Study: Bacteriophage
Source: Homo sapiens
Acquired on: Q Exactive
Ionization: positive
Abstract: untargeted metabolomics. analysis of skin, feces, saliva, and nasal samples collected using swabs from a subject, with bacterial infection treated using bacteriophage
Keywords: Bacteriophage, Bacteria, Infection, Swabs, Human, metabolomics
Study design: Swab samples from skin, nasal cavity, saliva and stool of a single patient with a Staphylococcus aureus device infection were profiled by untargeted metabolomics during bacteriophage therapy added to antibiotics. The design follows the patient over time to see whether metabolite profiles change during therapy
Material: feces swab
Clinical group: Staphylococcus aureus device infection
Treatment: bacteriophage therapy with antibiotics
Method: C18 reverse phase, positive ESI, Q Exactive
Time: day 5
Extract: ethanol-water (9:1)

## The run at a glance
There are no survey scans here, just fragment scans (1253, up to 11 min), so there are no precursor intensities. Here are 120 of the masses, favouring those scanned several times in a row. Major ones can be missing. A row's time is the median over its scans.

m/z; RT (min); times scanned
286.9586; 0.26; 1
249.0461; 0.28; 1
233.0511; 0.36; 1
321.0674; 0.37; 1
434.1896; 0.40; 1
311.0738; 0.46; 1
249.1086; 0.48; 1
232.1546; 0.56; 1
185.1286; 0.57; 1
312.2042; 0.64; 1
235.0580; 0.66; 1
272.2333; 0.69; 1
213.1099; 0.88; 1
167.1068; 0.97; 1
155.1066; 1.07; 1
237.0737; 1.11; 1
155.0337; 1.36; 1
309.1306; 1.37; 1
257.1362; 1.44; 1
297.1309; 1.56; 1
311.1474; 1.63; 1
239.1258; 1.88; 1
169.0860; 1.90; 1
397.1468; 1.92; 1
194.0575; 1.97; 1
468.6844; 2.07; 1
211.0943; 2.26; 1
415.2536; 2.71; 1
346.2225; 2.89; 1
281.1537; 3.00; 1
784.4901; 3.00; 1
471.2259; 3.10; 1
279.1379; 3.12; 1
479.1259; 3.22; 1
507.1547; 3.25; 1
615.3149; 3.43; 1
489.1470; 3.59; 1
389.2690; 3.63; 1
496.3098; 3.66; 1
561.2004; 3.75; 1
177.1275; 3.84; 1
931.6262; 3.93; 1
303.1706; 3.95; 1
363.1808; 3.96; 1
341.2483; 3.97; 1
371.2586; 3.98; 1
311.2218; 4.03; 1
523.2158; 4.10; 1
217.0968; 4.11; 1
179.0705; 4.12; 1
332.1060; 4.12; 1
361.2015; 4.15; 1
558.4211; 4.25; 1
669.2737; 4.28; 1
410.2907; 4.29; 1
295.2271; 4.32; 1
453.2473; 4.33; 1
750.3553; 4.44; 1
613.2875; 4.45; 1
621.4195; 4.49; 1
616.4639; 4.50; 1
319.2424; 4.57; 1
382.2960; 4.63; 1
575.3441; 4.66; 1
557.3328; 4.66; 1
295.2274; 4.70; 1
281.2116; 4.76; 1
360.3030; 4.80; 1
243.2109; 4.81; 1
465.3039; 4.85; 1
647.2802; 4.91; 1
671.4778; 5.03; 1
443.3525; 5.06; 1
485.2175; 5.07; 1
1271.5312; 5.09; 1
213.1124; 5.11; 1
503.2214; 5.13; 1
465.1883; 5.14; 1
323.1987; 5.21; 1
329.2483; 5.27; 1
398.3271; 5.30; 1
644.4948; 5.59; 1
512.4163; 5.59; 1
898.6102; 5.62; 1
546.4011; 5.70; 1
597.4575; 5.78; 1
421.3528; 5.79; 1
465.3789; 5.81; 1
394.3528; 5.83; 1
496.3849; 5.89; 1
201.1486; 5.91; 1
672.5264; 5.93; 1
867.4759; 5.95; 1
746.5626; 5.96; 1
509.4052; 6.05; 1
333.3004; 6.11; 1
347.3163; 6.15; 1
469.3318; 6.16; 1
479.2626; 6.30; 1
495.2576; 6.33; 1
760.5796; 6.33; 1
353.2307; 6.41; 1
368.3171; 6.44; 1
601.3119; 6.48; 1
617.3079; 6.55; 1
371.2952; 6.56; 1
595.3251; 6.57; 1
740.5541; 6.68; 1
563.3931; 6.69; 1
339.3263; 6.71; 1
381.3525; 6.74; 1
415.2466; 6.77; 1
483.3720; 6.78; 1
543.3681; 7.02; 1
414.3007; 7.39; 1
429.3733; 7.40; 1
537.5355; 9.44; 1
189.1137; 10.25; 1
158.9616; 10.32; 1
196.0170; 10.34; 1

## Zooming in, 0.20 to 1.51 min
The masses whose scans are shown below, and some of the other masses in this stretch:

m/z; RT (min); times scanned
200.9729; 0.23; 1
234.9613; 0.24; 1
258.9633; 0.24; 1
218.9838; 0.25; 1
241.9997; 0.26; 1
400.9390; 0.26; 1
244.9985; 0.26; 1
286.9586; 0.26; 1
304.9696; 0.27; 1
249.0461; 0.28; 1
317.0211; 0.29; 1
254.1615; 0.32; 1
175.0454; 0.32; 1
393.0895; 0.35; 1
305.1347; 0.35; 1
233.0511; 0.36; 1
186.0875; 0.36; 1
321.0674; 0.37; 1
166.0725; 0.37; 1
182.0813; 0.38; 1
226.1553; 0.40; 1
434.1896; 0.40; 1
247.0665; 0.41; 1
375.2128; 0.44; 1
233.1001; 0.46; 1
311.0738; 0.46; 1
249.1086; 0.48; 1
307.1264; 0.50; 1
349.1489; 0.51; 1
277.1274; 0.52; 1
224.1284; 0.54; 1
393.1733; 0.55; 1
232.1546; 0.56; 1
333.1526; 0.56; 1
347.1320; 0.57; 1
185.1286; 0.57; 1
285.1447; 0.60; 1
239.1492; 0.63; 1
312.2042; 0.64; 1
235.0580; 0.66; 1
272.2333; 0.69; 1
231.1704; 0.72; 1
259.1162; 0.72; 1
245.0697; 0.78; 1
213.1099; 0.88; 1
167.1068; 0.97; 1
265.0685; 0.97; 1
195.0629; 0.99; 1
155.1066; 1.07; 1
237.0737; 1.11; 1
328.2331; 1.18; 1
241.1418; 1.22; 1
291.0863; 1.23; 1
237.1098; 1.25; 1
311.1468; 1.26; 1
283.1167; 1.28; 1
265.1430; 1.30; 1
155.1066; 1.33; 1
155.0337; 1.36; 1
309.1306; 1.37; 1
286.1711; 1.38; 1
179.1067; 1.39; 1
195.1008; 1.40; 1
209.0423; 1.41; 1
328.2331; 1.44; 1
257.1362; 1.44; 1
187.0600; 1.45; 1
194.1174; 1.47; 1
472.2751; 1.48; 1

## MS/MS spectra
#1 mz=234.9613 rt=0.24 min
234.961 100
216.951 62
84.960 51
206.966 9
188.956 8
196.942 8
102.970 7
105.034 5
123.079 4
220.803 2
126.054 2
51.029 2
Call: Reads as inorganic or metal-containing ion.

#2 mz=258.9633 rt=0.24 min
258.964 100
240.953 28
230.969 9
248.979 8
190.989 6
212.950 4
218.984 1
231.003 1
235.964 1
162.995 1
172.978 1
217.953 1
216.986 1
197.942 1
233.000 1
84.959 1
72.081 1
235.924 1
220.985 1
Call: Reads as inorganic or metal-containing ion.

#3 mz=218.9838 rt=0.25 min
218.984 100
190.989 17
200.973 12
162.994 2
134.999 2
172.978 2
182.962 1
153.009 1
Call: Reads as inorganic or metal-containing ion. A better scan would help confirm this.

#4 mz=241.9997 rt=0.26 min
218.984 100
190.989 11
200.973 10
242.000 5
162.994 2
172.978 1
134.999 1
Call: Reads as inorganic or metal-containing ion.

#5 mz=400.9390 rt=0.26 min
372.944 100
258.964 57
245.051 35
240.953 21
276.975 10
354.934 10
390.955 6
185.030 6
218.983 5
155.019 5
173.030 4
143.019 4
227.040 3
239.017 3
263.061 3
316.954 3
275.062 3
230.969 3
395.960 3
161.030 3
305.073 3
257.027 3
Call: Reads as inorganic or metal-containing ion. A better scan would help confirm this.

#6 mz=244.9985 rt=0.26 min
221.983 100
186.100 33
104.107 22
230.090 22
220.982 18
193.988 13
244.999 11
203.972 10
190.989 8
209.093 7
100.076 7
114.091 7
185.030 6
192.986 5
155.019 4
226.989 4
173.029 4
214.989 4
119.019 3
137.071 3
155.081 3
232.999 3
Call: No formula scored well. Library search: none.

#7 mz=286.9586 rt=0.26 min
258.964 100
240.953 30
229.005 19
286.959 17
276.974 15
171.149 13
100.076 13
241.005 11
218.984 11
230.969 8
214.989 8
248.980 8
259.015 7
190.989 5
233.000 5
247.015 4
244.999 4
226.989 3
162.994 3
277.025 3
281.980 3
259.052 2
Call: Neutral losses: CO to 258.964, CH2O2 to 240.953. No formula scored well. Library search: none.

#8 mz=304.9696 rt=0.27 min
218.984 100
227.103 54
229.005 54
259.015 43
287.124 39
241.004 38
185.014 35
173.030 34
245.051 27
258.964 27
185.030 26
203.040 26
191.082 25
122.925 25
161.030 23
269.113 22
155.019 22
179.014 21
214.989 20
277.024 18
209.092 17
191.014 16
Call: Neutral losses: CH2O2 to 258.964. No formula scored well. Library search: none.

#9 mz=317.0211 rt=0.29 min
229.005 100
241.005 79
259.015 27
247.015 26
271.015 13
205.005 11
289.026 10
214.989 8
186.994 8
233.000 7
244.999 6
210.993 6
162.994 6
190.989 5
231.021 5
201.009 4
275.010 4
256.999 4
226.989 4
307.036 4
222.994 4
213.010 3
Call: Reads as metal adduct ion.

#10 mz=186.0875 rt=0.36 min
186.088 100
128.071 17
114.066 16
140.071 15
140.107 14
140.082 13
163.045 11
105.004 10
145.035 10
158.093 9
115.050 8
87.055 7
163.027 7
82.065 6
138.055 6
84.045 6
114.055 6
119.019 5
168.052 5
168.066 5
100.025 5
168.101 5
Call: Ion C7H12N3O3+, likely [M+H]+ of C7H11N3O3; structure open.

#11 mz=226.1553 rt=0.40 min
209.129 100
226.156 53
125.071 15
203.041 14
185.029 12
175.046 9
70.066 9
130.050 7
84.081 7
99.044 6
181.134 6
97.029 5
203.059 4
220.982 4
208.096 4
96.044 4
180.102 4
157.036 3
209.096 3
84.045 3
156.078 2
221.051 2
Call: Tentative composition C11H20N3O2+.
Peak formulas, by exact mass:
  226.156 = precursor
  209.129 = C11H17N2O2+ (NH3 lost)
  181.134 = C10H17N2O+ (CH3NO lost)
  125.071 = C6H9N2O+ (C5H11NO lost)
  99.044 = C5H7O2+ (C6H13N3 lost)
  97.029 = C5H5O2+ (C6H15N3 lost)
  84.081 = C5H10N+ (C6H10N2O2 lost)
  70.066 = C4H8N+ (C7H12N2O2 lost)

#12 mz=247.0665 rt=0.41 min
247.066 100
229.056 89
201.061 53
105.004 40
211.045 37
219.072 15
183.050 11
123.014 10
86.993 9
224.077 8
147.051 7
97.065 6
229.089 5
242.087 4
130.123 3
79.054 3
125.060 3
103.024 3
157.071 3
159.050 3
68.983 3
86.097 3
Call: Neutral losses: H2O to 229.056, CO to 219.072, 2 H2O to 211.045, CH2O2 to 201.061. No formula scored well. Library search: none.

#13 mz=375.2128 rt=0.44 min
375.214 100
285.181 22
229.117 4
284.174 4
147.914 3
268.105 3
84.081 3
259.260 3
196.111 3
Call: Small ions: 84.081 C5H10N+. Candidate ion formulas, none certain: C17H31N2O7+, score 0.12. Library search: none.

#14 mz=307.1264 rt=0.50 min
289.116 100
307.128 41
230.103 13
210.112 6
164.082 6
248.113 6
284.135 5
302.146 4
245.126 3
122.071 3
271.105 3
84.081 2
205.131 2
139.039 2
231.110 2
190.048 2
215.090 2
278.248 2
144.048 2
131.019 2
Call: Ion C13H20N2NaO5+, likely [M+Na]+ of C13H20N2O5; structure open.
Ranked candidates for C13H20N2O5 [M+Na]+:
  Palythene, CC=CNC1=C(OC)C(=NCC(=O)O)CC(O)(CO)C1 (19%)
  COC1=C(NCC(=O)O)CCCCCC1=NCC(=O)O (5%)
  something else (76%)
Peak formulas, by exact mass:
  307.128 = precursor
  289.116 = C13H18N2NaO4+ (H2O lost)
  230.103 = C10H16NO5+ (C3H4NNa lost)
  210.112 = C11H16NO3+ (C2H4NNaO2 lost)

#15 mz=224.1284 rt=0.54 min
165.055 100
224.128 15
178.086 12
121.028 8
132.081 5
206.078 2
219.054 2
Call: Ion C12H18NO3+, likely [M]+ of C12H18NO3; structure open.
Ranked candidates for C12H18NO3 [M]+:
  4-Hydroxybenzoylcholine, C[N+](C)(C)CCOC(=O)c1ccc(O)cc1 (31%)
  something else (69%)
Peak formulas, by exact mass:
  224.128 = precursor
  178.086 = C10H12NO2+ (C2H6O lost)
  165.055 = C9H9O3+ (C3H9N lost)
  132.081 = C9H10N+ (C3H8O3 lost)
  121.028 = C7H5O2+ (C5H13NO lost)

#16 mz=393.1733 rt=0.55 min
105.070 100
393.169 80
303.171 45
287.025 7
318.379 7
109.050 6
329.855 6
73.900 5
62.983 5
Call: Small ions: 109.050 C3H9O4+, 105.070 C8H9+. No formula scored well. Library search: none.

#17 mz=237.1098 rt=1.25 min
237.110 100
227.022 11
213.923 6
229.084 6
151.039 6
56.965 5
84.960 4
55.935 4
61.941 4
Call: Tentative composition C11H18NaO4+. A better scan would help confirm this.

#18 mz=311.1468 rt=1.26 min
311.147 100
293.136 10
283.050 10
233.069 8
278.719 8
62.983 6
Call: Tentative composition C14H24NaO6+.

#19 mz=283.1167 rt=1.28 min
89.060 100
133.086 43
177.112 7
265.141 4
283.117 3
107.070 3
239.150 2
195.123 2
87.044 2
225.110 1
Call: Small ions: 133.086 C6H13O3+, 89.060 C4H9O2+. Often a marker: 133.086 (polyethylene glycol unit), 89.060 (polyethylene glycol unit); isomers are possible. No formula scored well. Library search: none.

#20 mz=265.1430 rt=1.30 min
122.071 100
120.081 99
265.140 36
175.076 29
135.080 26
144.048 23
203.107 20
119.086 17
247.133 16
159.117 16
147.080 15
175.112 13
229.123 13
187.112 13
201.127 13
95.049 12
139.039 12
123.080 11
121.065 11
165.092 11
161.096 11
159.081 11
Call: Neutral losses: H2O to 247.133, CH2O2 + H2O to 201.127, C6H10O4 to 119.086. Small ions: 165.092 C10H13O2+, 159.117 C12H15+, 139.039 C7H7O3+, 135.080 C9H11O+, 123.080 C8H11O+, 122.071 C6H8N3+, 120.081 C8H10N+, 119.086 C9H11+, 95.049 C6H7O+. Often a marker: 120.081 (phenylalanine immonium); isomers are possible. No formula scored well. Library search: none.

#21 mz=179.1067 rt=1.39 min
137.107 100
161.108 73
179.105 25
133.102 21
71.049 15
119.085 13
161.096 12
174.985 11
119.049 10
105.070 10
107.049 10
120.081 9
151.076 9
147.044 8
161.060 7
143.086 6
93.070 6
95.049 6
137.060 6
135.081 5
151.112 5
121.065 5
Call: The ion is C11H15O2+. Much of the strong signal is not assigned to this ion.

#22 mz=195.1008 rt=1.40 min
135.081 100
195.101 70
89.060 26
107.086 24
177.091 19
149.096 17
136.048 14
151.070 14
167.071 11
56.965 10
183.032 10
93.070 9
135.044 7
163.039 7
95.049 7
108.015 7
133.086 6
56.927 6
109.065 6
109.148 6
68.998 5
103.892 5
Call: Neutral losses: H2O to 177.091, CH2O2 to 149.096, C2H4O2 to 135.081. Small ions: 167.071 C9H11O3+, 149.096 C10H13O+, 135.081 C9H11O+, 133.086 C6H13O3+, 109.065 C7H9O+, 107.086 C8H11+, 95.049 C6H7O+, 93.070 C7H9+, 89.060 C4H9O2+. Often a marker: 89.060 (polyethylene glycol unit); isomers are possible. No formula scored well. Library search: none.

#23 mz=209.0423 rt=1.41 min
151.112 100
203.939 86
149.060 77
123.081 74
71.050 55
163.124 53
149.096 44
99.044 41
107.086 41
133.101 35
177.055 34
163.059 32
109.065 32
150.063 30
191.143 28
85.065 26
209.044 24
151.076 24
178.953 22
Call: The ion is C8H10NaO5+. This ion alone may not settle the call.

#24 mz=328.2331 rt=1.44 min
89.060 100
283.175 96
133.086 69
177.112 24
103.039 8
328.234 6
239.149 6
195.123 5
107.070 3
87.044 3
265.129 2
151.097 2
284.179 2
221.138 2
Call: Tentatively CCOCCOCCOCCOCCOCCOCCO (C14H30O7, [M+NH4]+). Likely class: Organooxygen compounds.
Ranked candidates for C14H30O7 [M+NH4]+:
  CCOCCOCCOCCOCCOCCOCCO (63%)
  something else (37%)
Peak formulas, by exact mass:
  328.234 = precursor
  283.175 = C12H27O7+ (C2H7N lost)
  239.149 = C10H23O6+ (C4H11NO lost)
  195.123 = C8H19O5+ (C6H15NO2 lost)
  177.112 = C8H17O4+
  133.086 = C6H13O3+
  103.039 = C4H7O3+
  89.060 = C4H9O2+

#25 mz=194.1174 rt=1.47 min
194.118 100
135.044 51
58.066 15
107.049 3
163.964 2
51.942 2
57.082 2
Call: Ion C11H16NO2+, likely [M]+ of C11H16NO2; structure open.
Ranked candidates for C11H16NO2 [M]+:
  (4-carboxyphenyl)methyl-trimethylazanium, C[N+](C)(C)Cc1ccc(C(=O)O)cc1 (52%)
  (3-carboxyphenyl)methyl-trimethylazanium, C[N+](C)(C)Cc1cccc(C(=O)O)c1 (6%)
  something else (42%)
Peak formulas, by exact mass:
  194.118 = precursor
  135.044 = C8H7O2+ (C3H9N lost)
  107.049 = C7H7O+ (C4H9NO lost)
  58.066 = C3H8N+ (C8H8O2 lost)

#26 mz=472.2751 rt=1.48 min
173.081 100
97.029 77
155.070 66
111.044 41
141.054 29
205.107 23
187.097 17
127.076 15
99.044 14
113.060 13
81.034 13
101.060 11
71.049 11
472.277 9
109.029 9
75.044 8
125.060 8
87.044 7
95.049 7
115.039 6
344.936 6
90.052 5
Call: Ion C20H42NO11+, likely [M+NH4]+ of C20H38O11; structure open. Likely class: Organooxygen compounds.
Ranked candidates for C20H38O11 [M+NH4]+:
  COCC1OC(OC2(COC)OC(COC)C(OC)C2OC)C(OC)C(OC)C1OC (9%)
  Methyl cellulose, COCC1OC(OC2C(COC)OC(OC)C(OC)C2OC)C(OC)C(OC)C1OC (9%)
  COCC1OC(OC2C(OC)OC(COC)C(OC)C2OC)C(OC)C(OC)C1OC (4%)
  COCC1OC(OCC2OC(COC)(OC)C(OC)C2OC)C(OC)C(OC)C1OC (3%)
  something else (75%)
Peak formulas, by exact mass:
  472.277 = precursor
  205.107 = C9H17O5+
  187.097 = C9H15O4+
  173.081 = C8H13O4+
  155.070 = C8H11O3+
  141.054 = C7H9O3+
  127.076 = C7H11O2+
  125.060 = C7H9O2+
  115.039 = C5H7O3+
  113.060 = C6H9O2+
  111.044 = C6H7O2+
  109.029 = C6H5O2+
  101.060 = C5H9O2+
  99.044 = C5H7O2+
  97.029 = C5H5O2+
  95.049 = C6H7O+
  87.044 = C4H7O2+
  81.034 = C5H5O+
  75.044 = C3H7O2+
  71.049 = C4H7O+

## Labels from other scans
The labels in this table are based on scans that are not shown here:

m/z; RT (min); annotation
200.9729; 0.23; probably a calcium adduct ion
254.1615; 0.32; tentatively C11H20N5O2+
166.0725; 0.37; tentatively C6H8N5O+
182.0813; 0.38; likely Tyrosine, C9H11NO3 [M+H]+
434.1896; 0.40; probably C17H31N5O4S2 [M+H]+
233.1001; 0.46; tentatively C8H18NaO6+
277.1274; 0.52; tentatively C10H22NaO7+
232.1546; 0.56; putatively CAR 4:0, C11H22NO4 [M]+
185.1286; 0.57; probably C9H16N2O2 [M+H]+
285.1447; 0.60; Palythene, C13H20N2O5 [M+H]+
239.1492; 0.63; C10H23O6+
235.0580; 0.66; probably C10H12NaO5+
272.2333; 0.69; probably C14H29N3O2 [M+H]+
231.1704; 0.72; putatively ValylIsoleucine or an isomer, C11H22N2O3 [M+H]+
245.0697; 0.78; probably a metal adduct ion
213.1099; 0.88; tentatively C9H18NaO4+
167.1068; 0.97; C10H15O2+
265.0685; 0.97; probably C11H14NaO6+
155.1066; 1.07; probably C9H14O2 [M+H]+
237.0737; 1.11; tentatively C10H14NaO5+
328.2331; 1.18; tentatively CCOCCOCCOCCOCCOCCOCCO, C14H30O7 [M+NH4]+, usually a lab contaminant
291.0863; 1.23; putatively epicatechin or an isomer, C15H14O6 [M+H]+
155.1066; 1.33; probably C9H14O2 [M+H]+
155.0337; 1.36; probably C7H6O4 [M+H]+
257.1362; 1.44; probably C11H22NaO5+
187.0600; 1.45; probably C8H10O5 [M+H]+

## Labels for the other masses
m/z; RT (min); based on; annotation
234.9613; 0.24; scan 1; probably an inorganic or metal-containing ion
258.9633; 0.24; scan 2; probably an inorganic or metal-containing ion
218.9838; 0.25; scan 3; probably an inorganic or metal-containing ion
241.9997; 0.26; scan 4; probably an inorganic or metal-containing ion
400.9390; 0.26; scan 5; probably an inorganic or metal-containing ion
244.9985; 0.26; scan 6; unknown
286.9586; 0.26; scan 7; unknown
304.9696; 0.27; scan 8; unknown
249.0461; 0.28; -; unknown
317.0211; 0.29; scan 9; probably a metal adduct ion
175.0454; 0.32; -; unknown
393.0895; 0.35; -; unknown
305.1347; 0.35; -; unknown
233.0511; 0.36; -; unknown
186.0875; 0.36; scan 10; probably C7H11N3O3 [M+H]+
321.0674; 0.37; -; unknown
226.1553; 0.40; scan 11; tentatively C11H20N3O2+
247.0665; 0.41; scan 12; unknown
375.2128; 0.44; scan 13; unknown
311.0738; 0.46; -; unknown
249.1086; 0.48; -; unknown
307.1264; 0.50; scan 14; probably C13H20N2O5 [M+Na]+
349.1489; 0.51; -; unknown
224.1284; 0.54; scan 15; probably C12H18NO3 [M]+
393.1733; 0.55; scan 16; unknown
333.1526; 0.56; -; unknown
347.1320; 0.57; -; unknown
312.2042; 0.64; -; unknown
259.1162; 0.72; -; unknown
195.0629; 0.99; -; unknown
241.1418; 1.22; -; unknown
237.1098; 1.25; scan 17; tentatively C11H18NaO4+
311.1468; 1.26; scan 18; tentatively C14H24NaO6+
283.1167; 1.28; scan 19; unknown
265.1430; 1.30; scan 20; unknown
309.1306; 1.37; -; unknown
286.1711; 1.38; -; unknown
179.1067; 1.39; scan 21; probably C11H15O2+ (the spectrum may be mixed)
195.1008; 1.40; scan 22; unknown
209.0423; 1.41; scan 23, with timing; probably [M+Na]+ of the molecule that gives 187.0600 (C8H10O5)
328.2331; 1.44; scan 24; tentatively CCOCCOCCOCCOCCOCCOCCO, C14H30O7 [M+NH4]+, usually a lab contaminant
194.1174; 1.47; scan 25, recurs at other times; probably C11H16NO2 [M]+ (perhaps background, or a peak's tail)
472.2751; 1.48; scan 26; probably C20H38O11 [M+NH4]+

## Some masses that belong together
- At 1.45 min, 2 masses probably come from one molecule, C8H10O5: 187.0600 [M+H]+ and 209.0423 [M+Na]+.